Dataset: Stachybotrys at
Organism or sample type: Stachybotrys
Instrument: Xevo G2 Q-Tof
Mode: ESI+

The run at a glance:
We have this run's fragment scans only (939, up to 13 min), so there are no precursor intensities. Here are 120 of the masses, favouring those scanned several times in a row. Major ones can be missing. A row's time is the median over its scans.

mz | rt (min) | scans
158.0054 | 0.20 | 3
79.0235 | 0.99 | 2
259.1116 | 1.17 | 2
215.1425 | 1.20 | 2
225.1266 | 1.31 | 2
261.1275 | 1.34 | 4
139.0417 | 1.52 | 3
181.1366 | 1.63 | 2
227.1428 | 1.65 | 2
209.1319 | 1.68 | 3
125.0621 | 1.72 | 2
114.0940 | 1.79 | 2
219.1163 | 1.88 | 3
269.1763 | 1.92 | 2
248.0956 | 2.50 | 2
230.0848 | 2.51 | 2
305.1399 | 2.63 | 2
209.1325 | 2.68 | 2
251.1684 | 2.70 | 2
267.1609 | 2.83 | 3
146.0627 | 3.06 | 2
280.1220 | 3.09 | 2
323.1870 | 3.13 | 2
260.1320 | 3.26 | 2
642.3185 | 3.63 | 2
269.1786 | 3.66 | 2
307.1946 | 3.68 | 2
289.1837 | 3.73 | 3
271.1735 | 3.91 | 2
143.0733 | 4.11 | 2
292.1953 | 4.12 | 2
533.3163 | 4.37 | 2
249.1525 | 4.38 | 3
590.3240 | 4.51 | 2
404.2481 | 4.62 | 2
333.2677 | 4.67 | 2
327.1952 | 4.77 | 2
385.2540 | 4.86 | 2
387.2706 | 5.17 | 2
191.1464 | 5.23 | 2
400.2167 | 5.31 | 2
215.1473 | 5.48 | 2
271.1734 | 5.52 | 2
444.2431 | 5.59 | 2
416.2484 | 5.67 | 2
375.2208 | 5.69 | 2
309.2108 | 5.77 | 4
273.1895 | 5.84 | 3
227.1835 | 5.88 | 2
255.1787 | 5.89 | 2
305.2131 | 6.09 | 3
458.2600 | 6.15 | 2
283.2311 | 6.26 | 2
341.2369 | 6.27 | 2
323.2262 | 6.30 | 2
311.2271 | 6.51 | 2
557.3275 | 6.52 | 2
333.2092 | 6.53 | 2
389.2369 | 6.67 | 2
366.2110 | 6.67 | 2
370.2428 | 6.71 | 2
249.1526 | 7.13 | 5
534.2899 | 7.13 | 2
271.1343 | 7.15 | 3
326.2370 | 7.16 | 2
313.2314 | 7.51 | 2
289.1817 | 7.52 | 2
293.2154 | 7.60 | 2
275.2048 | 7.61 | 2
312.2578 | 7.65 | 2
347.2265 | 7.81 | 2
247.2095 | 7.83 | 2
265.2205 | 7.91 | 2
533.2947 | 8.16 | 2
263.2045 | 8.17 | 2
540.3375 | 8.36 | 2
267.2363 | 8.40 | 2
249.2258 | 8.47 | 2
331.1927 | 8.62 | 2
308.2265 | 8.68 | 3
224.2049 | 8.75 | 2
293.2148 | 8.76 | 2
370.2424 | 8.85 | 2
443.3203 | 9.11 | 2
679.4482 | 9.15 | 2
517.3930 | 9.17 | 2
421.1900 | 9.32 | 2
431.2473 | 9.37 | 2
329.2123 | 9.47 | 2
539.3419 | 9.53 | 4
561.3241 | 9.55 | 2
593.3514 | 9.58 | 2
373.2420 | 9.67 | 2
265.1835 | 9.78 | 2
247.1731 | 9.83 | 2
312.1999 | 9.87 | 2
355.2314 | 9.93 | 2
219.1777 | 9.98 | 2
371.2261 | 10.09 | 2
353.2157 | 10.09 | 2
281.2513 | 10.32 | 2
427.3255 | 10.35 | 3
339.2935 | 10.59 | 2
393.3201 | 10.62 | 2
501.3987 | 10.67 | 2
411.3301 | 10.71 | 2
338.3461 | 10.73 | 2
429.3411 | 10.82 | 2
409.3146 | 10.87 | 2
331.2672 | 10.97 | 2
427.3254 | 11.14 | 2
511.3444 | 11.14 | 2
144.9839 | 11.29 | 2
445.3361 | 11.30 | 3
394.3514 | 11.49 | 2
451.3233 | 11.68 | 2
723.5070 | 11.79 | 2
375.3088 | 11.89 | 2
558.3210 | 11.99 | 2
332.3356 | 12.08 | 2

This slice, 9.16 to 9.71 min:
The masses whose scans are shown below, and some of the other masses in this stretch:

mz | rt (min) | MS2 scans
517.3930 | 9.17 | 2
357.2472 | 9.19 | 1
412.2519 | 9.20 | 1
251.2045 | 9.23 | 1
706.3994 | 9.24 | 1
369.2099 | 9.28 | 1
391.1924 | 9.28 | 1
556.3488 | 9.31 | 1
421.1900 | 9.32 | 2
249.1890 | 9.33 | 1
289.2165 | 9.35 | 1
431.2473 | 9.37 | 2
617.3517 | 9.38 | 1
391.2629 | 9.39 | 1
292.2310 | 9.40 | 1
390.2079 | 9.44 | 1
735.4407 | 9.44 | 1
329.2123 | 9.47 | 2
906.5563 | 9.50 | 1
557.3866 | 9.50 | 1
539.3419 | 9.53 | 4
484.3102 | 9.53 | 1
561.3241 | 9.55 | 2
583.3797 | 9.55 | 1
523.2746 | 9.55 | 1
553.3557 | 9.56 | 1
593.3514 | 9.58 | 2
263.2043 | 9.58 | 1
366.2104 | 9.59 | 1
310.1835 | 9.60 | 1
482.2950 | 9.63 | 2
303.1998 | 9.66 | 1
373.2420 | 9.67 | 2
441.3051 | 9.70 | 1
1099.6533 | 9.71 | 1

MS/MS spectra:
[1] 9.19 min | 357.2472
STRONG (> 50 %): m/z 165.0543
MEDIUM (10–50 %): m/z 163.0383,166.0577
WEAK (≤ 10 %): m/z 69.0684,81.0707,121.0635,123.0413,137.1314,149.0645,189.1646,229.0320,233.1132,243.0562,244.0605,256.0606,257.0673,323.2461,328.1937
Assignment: Tentative formulas, best first: C23H33O3+, score 0.41.

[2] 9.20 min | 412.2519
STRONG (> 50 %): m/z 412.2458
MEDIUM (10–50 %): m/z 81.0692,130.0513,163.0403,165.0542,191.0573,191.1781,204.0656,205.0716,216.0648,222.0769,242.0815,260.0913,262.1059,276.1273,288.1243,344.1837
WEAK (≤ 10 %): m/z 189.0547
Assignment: Ion C25H34NO4+, likely [M+H]+ of C25H33NO4; structure open. Estimated probability 0.89.
Assigned peaks:
81.0692 = C6H9+
165.0542 = C9H9O3+
189.0547 = C11H9O3+
191.0573 = C10H9NO3+•
191.1781 = C14H23+
204.0656 = C11H10NO3+
205.0716 = C11H11NO3+•
216.0648 = C12H10NO3+
222.0769 = C11H12NO4+
242.0815 = C14H12NO3+
260.0913 = C14H14NO4+
262.1059 = C14H16NO4+
288.1243 = C16H18NO4+
344.1837 = C20H26NO4+
412.2458 = precursor

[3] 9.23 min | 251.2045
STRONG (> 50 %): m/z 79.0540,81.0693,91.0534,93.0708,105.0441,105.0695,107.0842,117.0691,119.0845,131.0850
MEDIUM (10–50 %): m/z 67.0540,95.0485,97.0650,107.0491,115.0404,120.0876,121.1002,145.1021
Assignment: Ion formula probably C16H27O2+. Estimated probability 0.86.
Assigned peaks:
67.0540 = C5H7+
79.0540 = C6H7+
81.0693 = C6H9+
91.0534 = C7H7+
93.0708 = C7H9+
95.0485 = C6H7O+
97.0650 = C6H9O+
105.0695 = C8H9+
107.0491 = C7H7O+
107.0842 = C8H11+
117.0691 = C9H9+
119.0845 = C9H11+
121.1002 = C9H13+
131.0850 = C10H11+

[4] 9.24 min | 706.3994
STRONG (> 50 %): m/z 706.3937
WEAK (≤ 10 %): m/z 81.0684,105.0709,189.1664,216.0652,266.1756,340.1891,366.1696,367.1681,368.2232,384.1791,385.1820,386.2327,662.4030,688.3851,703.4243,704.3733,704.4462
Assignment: Neutral losses: CO2 to 662.4030. Tentative formulas, best first: C39H57NNaO9+, score 0.09.

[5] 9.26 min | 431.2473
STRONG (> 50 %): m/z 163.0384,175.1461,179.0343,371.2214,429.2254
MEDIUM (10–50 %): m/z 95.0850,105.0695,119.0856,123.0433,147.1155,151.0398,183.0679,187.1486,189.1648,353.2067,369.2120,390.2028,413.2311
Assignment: Ion C25H35O6+, likely [M+H]+ of C25H34O6; structure open. Estimated probability 0.85.
Assigned peaks:
95.0850 = C7H11+
105.0695 = C8H9+
119.0856 = C9H11+
123.0433 = C7H7O2+
147.1155 = C11H15+
163.0384 = C9H7O3+
179.0343 = C9H7O4+
187.1486 = C14H19+
371.2214 = C23H31O4+
390.2028 = C22H30O6+•
413.2311 = C25H33O5+

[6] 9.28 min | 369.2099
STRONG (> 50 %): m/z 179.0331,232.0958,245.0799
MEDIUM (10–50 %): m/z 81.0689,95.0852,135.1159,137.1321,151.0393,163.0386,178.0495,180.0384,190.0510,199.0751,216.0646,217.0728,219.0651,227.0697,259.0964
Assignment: Composition C23H29O4+; not identified further. Estimated probability 0.94.
Assigned peaks:
81.0689 = C6H9+
95.0852 = C7H11+
135.1159 = C10H15+
137.1321 = C10H17+
151.0393 = C8H7O3+
163.0386 = C9H7O3+
179.0331 = C9H7O4+
199.0751 = C13H11O2+
219.0651 = C12H11O4+
227.0697 = C14H11O3+
245.0799 = C14H13O4+
259.0964 = C15H15O4+

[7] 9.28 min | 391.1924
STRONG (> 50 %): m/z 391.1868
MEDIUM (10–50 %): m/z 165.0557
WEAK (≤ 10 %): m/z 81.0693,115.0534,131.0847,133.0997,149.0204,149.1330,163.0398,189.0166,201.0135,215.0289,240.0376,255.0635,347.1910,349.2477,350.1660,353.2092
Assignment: Composition C23H28NaO4+; not identified further. Another ion of the same compound would help confirm this.

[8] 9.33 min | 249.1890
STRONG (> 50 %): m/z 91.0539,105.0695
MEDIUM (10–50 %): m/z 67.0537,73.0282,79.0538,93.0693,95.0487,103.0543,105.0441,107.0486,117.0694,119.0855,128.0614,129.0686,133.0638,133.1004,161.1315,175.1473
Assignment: Tentatively the lipid FA 14:4 ethyl ester (C16H24O2, [M+H]+). Estimated probability 0.51.
Assigned peaks:
67.0537 = C5H7+
73.0282 = C3H5O2+
79.0538 = C6H7+
91.0539 = C7H7+
93.0693 = C7H9+
95.0487 = C6H7O+
103.0543 = C8H7+
105.0695 = C8H9+
107.0486 = C7H7O+
117.0694 = C9H9+
119.0855 = C9H11+
128.0614 = C10H8+•
129.0686 = C10H9+
133.0638 = C9H9O+
133.1004 = C10H13+
161.1315 = C12H17+
175.1473 = C13H19+

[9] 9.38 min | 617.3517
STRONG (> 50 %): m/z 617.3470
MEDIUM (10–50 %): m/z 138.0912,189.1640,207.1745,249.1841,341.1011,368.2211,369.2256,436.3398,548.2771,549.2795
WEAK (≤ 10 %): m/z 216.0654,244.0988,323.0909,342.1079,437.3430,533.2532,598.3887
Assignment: Neutral losses: C5H8 to 549.2795.

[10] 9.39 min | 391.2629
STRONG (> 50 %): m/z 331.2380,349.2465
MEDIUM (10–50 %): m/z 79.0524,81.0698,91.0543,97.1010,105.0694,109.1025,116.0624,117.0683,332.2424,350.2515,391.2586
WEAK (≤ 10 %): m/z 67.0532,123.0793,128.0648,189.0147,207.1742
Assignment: Ion formula probably C22H35N2O4+. Estimated probability 0.69.
Assigned peaks:
67.0532 = C5H7+
81.0698 = C6H9+
91.0543 = C7H7+
97.1010 = C7H13+
105.0694 = C8H9+
116.0624 = C9H8+•
123.0793 = C8H11O+
207.1742 = C14H23O+
331.2380 = C20H31N2O2+
349.2465 = C20H33N2O3+
391.2586 = precursor

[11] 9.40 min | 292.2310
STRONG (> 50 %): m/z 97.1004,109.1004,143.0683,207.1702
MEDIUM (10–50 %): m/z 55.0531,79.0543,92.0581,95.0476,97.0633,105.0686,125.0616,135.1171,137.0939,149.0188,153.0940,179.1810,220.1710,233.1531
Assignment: Ion formula probably C18H30NO2+.

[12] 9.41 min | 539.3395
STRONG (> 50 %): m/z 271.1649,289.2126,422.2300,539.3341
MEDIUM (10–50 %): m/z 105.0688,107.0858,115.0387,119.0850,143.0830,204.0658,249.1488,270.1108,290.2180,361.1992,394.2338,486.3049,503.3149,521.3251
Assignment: Neutral losses: H2O to 521.3251, 2 H2O to 503.3149. Small ions: 119.0850 C9H11+, 115.0387 C5H7O3+, 107.0858 C8H11+.

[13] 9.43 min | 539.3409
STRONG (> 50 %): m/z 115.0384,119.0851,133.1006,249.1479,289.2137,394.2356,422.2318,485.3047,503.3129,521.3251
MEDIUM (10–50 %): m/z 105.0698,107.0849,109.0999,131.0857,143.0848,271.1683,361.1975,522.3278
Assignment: Neutral losses: H2O to 521.3251, 2 H2O to 503.3129, 3 H2O to 485.3047. Small ions: 143.0848 C11H11+, 133.1006 C10H13+, 131.0857 C10H11+, 119.0851 C9H11+, 115.0384 C5H7O3+, 107.0849 C8H11+, 105.0698 C8H9+.

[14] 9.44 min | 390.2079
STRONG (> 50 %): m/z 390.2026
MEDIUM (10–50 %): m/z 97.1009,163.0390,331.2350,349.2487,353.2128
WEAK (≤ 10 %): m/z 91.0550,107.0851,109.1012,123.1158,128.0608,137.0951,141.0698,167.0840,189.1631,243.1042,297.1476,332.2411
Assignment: Ion formula probably C23H29NNaO3+. Another ion of the same compound would help confirm this.

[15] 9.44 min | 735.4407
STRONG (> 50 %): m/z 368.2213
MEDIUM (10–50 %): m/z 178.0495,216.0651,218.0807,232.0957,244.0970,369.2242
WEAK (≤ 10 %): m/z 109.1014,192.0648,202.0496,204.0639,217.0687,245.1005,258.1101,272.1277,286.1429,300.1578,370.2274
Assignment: Ion formula probably C46H59N2O6+. Another ion of the same compound would help confirm this. Estimated probability 0.57.
Assigned peaks:
178.0495 = C9H8NO3+
192.0648 = C10H10NO3+
216.0651 = C12H10NO3+
218.0807 = C12H12NO3+
232.0957 = C13H14NO3+
244.0970 = C14H14NO3+
258.1101 = C15H16NO3+
286.1429 = C17H20NO3+
300.1578 = C18H22NO3+
368.2213 = C23H30NO3+

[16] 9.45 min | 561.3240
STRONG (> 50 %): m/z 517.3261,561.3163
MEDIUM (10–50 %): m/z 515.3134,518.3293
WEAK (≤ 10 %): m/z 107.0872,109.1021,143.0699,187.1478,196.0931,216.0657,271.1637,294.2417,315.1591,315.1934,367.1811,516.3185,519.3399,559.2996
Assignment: Ion formula probably C33H46NaO6+. A better scan would help confirm this. Estimated probability 0.71.
Assigned peaks:
515.3134 = C32H44NaO4+
517.3261 = C32H46NaO4+
561.3163 = precursor

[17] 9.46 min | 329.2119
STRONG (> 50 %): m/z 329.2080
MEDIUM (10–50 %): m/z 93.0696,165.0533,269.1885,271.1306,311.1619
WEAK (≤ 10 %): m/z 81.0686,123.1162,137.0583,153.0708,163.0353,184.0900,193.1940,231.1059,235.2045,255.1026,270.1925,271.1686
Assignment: Neutral losses: C2H4O2 to 269.1885. Small ions: 123.1162 C9H15+, 93.0696 C7H9+. Tentative formulas, best first: C21H29O3+, score 0.16.

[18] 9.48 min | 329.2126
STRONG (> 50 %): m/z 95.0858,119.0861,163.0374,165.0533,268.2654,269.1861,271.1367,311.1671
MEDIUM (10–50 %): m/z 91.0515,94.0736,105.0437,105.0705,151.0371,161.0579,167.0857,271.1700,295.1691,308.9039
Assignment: Small ions: 119.0861 C9H11+, 105.0705 C8H9+, 95.0858 C7H11+.

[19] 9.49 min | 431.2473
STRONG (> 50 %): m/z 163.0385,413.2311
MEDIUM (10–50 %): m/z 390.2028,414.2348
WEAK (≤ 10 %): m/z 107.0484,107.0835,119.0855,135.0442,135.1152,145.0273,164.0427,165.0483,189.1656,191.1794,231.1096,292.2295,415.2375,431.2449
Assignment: [M+H]+ of C25H34O6; probably Stachybotrysin B, CC(=O)OC1CCC2(C)C(CCC(C)C23Cc2c(O)cc(CO)c(C=O)c2O3)C1(C)C or a near isomer. Estimated probability 0.73.
Assigned peaks:
107.0484 = C7H7O+
119.0855 = C9H11+
135.0442 = C8H7O2+
163.0385 = C9H7O3+
191.1794 = C14H23+
390.2028 = C22H30O6+•
413.2311 = C25H33O5+
431.2449 = precursor
Chance of each structure for C25H34O6 [M+H]+:
Stachybotrysin B, CC(=O)OC1CCC2(C)C(CCC(C)C23Cc2c(O)cc(CO)c(C=O)c2O3)C1(C)C (25%)
Myrothecisin C, CC(=O)OC1CC=C2C(CCC(C)C2(C)Cc2c(O)cc(CO)c(C=O)c2O)C1(C)C (6%)
Hongoquercin B, CC(=O)OC1CCC2(C)C3Cc4c(cc(C)c(C(=O)O)c4O)OC3(C)CCC2C1(C)C (4%)
CC(=O)OC1CCC2(C)C(CCC(C)C23Cc2c(cc(CO)c(C=O)c2O)O3)C1(C)C (in silico) (3%)
other (62%)

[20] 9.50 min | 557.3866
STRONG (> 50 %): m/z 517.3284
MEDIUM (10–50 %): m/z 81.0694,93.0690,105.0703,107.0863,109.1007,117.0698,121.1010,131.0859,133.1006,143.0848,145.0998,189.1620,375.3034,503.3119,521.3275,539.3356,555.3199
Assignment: Small ions: 143.0848 C11H11+, 133.1006 C10H13+, 131.0859 C10H11+, 121.1010 C9H13+, 117.0698 C9H9+, 109.1007 C8H13+, 107.0863 C8H11+, 105.0703 C8H9+, 93.0690 C7H9+, 81.0694 C6H9+.

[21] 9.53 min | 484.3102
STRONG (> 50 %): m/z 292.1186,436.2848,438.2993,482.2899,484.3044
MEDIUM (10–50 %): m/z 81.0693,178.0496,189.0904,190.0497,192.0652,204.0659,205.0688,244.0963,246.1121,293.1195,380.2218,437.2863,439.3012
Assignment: Ion C29H42NO5+, likely [M+H]+ of C29H41NO5; structure open. Estimated probability 0.97. Class: Carboxylic acids and derivatives.
Assigned peaks:
81.0693 = C6H9+
178.0496 = C9H8NO3+
189.0904 = C12H13O2+
190.0497 = C10H8NO3+
192.0652 = C10H10NO3+
204.0659 = C11H10NO3+
244.0963 = C14H14NO3+
246.1121 = C14H16NO3+
292.1186 = C15H18NO5+
380.2218 = C24H30NO3+
436.2848 = C28H38NO3+
438.2993 = C28H40NO3+
484.3044 = precursor
Chance of each structure for C29H41NO5 [M+H]+:
CC(C)=CCCC(C)=CCCC1(C)CCc2c(O)cc3c(c2O1)CN(CCCCCC(=O)O)C3=O (7%)
CC(C)=CCCC(C)=CCCC(C)=CCc1c(O)cc2c(c1O)CN(C(CC(C)C)C(=O)O)C2=O (in silico) (5%)
other (88%)

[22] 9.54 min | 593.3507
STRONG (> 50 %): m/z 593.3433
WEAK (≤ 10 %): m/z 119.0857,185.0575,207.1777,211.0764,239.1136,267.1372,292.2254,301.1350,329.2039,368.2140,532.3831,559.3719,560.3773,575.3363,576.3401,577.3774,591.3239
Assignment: Ion formula probably C34H50NaO7+. Estimated probability 0.86.
Assigned peaks:
119.0857 = C9H11+
185.0575 = C10H10NaO2+
239.1136 = C9H19O7+
267.1372 = C18H19O2+
575.3363 = C34H48NaO6+
576.3401 = C34H49NaO6+•
593.3433 = precursor

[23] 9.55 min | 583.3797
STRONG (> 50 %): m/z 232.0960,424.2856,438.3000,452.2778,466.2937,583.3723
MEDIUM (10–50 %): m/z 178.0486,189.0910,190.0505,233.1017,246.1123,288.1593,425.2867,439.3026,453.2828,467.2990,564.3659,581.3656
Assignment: Tentative formulas, best first: C34H51N2O6+, score 0.70. Assuming C34H51N2O6+: peaks explained: 466.2937 C29H40NO4+, 452.2778 C28H38NO4+, 438.3000 C28H40NO3+, 424.2856 C27H38NO3+, 288.1593 C17H22NO3+, 246.1123 C14H16NO3+, 232.0960 C13H14NO3+, 190.0505 C10H8NO3+, 189.0910 C12H13O2+, 178.0486 C9H8NO3+.

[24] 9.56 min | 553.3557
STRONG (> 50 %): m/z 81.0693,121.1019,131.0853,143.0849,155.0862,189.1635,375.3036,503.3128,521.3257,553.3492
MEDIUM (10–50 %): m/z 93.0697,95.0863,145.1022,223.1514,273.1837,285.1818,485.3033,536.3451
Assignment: Neutral losses: CH4O to 521.3257. Small ions: 155.0862 C12H11+, 143.0849 C11H11+, 131.0853 C10H11+, 121.1019 C9H13+, 95.0863 C7H11+, 93.0697 C7H9+, 81.0693 C6H9+.

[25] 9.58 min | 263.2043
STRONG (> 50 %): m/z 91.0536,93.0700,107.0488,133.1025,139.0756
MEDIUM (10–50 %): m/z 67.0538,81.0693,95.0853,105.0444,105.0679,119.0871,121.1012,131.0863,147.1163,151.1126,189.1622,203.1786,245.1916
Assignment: Composition C17H27O2+; not identified further. Estimated probability 0.98.
Assigned peaks:
67.0538 = C5H7+
81.0693 = C6H9+
91.0536 = C7H7+
93.0700 = C7H9+
95.0853 = C7H11+
107.0488 = C7H7O+
121.1012 = C9H13+
131.0863 = C10H11+
139.0756 = C8H11O2+
147.1163 = C11H15+
189.1622 = C14H21+
203.1786 = C15H23+

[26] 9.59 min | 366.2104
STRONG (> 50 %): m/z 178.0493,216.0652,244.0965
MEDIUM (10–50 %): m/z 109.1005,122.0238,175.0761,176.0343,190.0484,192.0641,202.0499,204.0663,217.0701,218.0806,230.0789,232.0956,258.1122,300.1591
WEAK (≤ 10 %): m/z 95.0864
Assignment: Ion formula probably C23H28NO3+. Estimated probability 0.58.
Assigned peaks:
95.0864 = C7H11+
109.1005 = C8H13+
122.0238 = C6H4NO2+
175.0761 = C11H11O2+
176.0343 = C9H6NO3+
178.0493 = C9H8NO3+
190.0484 = C10H8NO3+
192.0641 = C10H10NO3+
202.0499 = C11H8NO3+
204.0663 = C11H10NO3+
216.0652 = C12H10NO3+
218.0806 = C12H12NO3+
232.0956 = C13H14NO3+
244.0965 = C14H14NO3+
258.1122 = C15H16NO3+
300.1591 = C18H22NO3+

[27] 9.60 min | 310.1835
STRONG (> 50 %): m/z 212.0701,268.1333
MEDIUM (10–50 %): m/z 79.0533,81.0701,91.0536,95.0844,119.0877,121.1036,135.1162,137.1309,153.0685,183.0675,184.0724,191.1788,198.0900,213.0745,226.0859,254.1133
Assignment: Ion formula probably C20H24NO2+. Estimated probability 0.59.
Assigned peaks:
79.0533 = C6H7+
81.0701 = C6H9+
91.0536 = C7H7+
95.0844 = C7H11+
135.1162 = C10H15+
153.0685 = C12H9+
183.0675 = C12H9NO+•
198.0900 = C13H12NO+
212.0701 = C13H10NO2+
226.0859 = C14H12NO2+
268.1333 = C17H18NO2+

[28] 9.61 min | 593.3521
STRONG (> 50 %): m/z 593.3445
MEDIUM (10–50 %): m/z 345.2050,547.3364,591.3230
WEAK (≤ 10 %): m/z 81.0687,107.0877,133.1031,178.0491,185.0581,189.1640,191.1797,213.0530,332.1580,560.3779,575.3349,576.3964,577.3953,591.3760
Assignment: Ion formula probably C34H50NaO7+. A better scan would help confirm this. Estimated probability 0.82.
Assigned peaks:
81.0687 = C6H9+
189.1640 = C14H21+
191.1797 = C14H23+
332.1580 = C17H25NaO5+•
547.3364 = C33H48NaO5+
575.3349 = C34H48NaO6+
593.3445 = precursor

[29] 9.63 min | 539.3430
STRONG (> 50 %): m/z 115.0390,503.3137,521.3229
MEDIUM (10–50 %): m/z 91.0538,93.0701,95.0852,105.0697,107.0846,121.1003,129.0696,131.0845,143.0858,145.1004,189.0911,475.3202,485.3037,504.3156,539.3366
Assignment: Ion formula probably C33H47O6+. Another ion of the same compound would help confirm this. Estimated probability 0.79.
Assigned peaks:
91.0538 = C7H7+
93.0701 = C7H9+
95.0852 = C7H11+
105.0697 = C8H9+
107.0846 = C8H11+
115.0390 = C5H7O3+
121.1003 = C9H13+
129.0696 = C10H9+
131.0845 = C10H11+
143.0858 = C11H11+
145.1004 = C11H13+
189.0911 = C12H13O2+
475.3202 = C32H43O3+
485.3037 = C33H41O3+
503.3137 = C33H43O4+
521.3229 = C33H45O5+
539.3366 = precursor

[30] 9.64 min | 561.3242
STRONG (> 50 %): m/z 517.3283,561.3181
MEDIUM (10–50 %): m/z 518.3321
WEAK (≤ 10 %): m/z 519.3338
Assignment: Ion formula probably C33H46NaO6+. Estimated probability 0.81.
Assigned peaks:
517.3283 = C32H46NaO4+
561.3181 = precursor

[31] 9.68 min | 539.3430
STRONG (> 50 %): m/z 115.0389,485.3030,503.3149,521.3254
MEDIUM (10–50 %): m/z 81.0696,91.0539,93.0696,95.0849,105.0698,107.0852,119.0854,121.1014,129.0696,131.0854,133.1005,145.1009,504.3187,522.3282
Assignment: Ion formula probably C33H47O6+. Another ion of the same compound would help confirm this. Estimated probability 0.79.
Assigned peaks:
81.0696 = C6H9+
91.0539 = C7H7+
93.0696 = C7H9+
95.0849 = C7H11+
105.0698 = C8H9+
107.0852 = C8H11+
115.0389 = C5H7O3+
119.0854 = C9H11+
121.1014 = C9H13+
129.0696 = C10H9+
131.0854 = C10H11+
133.1005 = C10H13+
145.1009 = C11H13+
485.3030 = C33H41O3+
503.3149 = C33H43O4+
521.3254 = C33H45O5+

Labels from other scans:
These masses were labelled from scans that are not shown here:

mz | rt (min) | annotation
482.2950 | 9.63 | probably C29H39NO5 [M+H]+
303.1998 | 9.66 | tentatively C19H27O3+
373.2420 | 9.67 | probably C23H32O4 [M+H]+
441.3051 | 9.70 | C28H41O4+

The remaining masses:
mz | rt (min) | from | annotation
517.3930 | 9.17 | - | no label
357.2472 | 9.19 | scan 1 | no label
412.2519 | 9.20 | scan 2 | probably C25H33NO4 [M+H]+
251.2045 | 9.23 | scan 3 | tentatively C16H27O2+
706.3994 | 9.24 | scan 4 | no label
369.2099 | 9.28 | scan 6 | C23H29O4+
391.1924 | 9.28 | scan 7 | probably C23H28NaO4+
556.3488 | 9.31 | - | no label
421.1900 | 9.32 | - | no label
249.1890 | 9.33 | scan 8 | tentatively FA 14:4 ethyl ester, C16H24O2 [M+H]+
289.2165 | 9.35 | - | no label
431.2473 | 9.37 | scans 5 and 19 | likely Stachybotrysin B or an isomer, C25H34O6 [M+H]+
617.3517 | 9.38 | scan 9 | no label
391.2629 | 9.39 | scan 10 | tentatively C22H35N2O4+
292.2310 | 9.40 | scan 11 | tentatively C18H30NO2+
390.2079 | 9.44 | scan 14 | tentatively C23H29NNaO3+
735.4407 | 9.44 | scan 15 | tentatively C46H59N2O6+
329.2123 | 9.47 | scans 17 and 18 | no label
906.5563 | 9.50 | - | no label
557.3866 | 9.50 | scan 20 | no label
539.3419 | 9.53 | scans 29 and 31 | tentatively C33H47O6+
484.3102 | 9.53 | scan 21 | probably C29H41NO5 [M+H]+
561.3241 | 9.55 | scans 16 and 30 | tentatively C33H46NaO6+
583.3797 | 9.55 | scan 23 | no label
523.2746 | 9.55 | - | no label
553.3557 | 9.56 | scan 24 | no label
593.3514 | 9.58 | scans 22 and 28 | tentatively C34H50NaO7+
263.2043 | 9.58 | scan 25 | C17H27O2+
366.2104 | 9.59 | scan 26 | tentatively C23H28NO3+
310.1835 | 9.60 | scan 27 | tentatively C20H24NO2+
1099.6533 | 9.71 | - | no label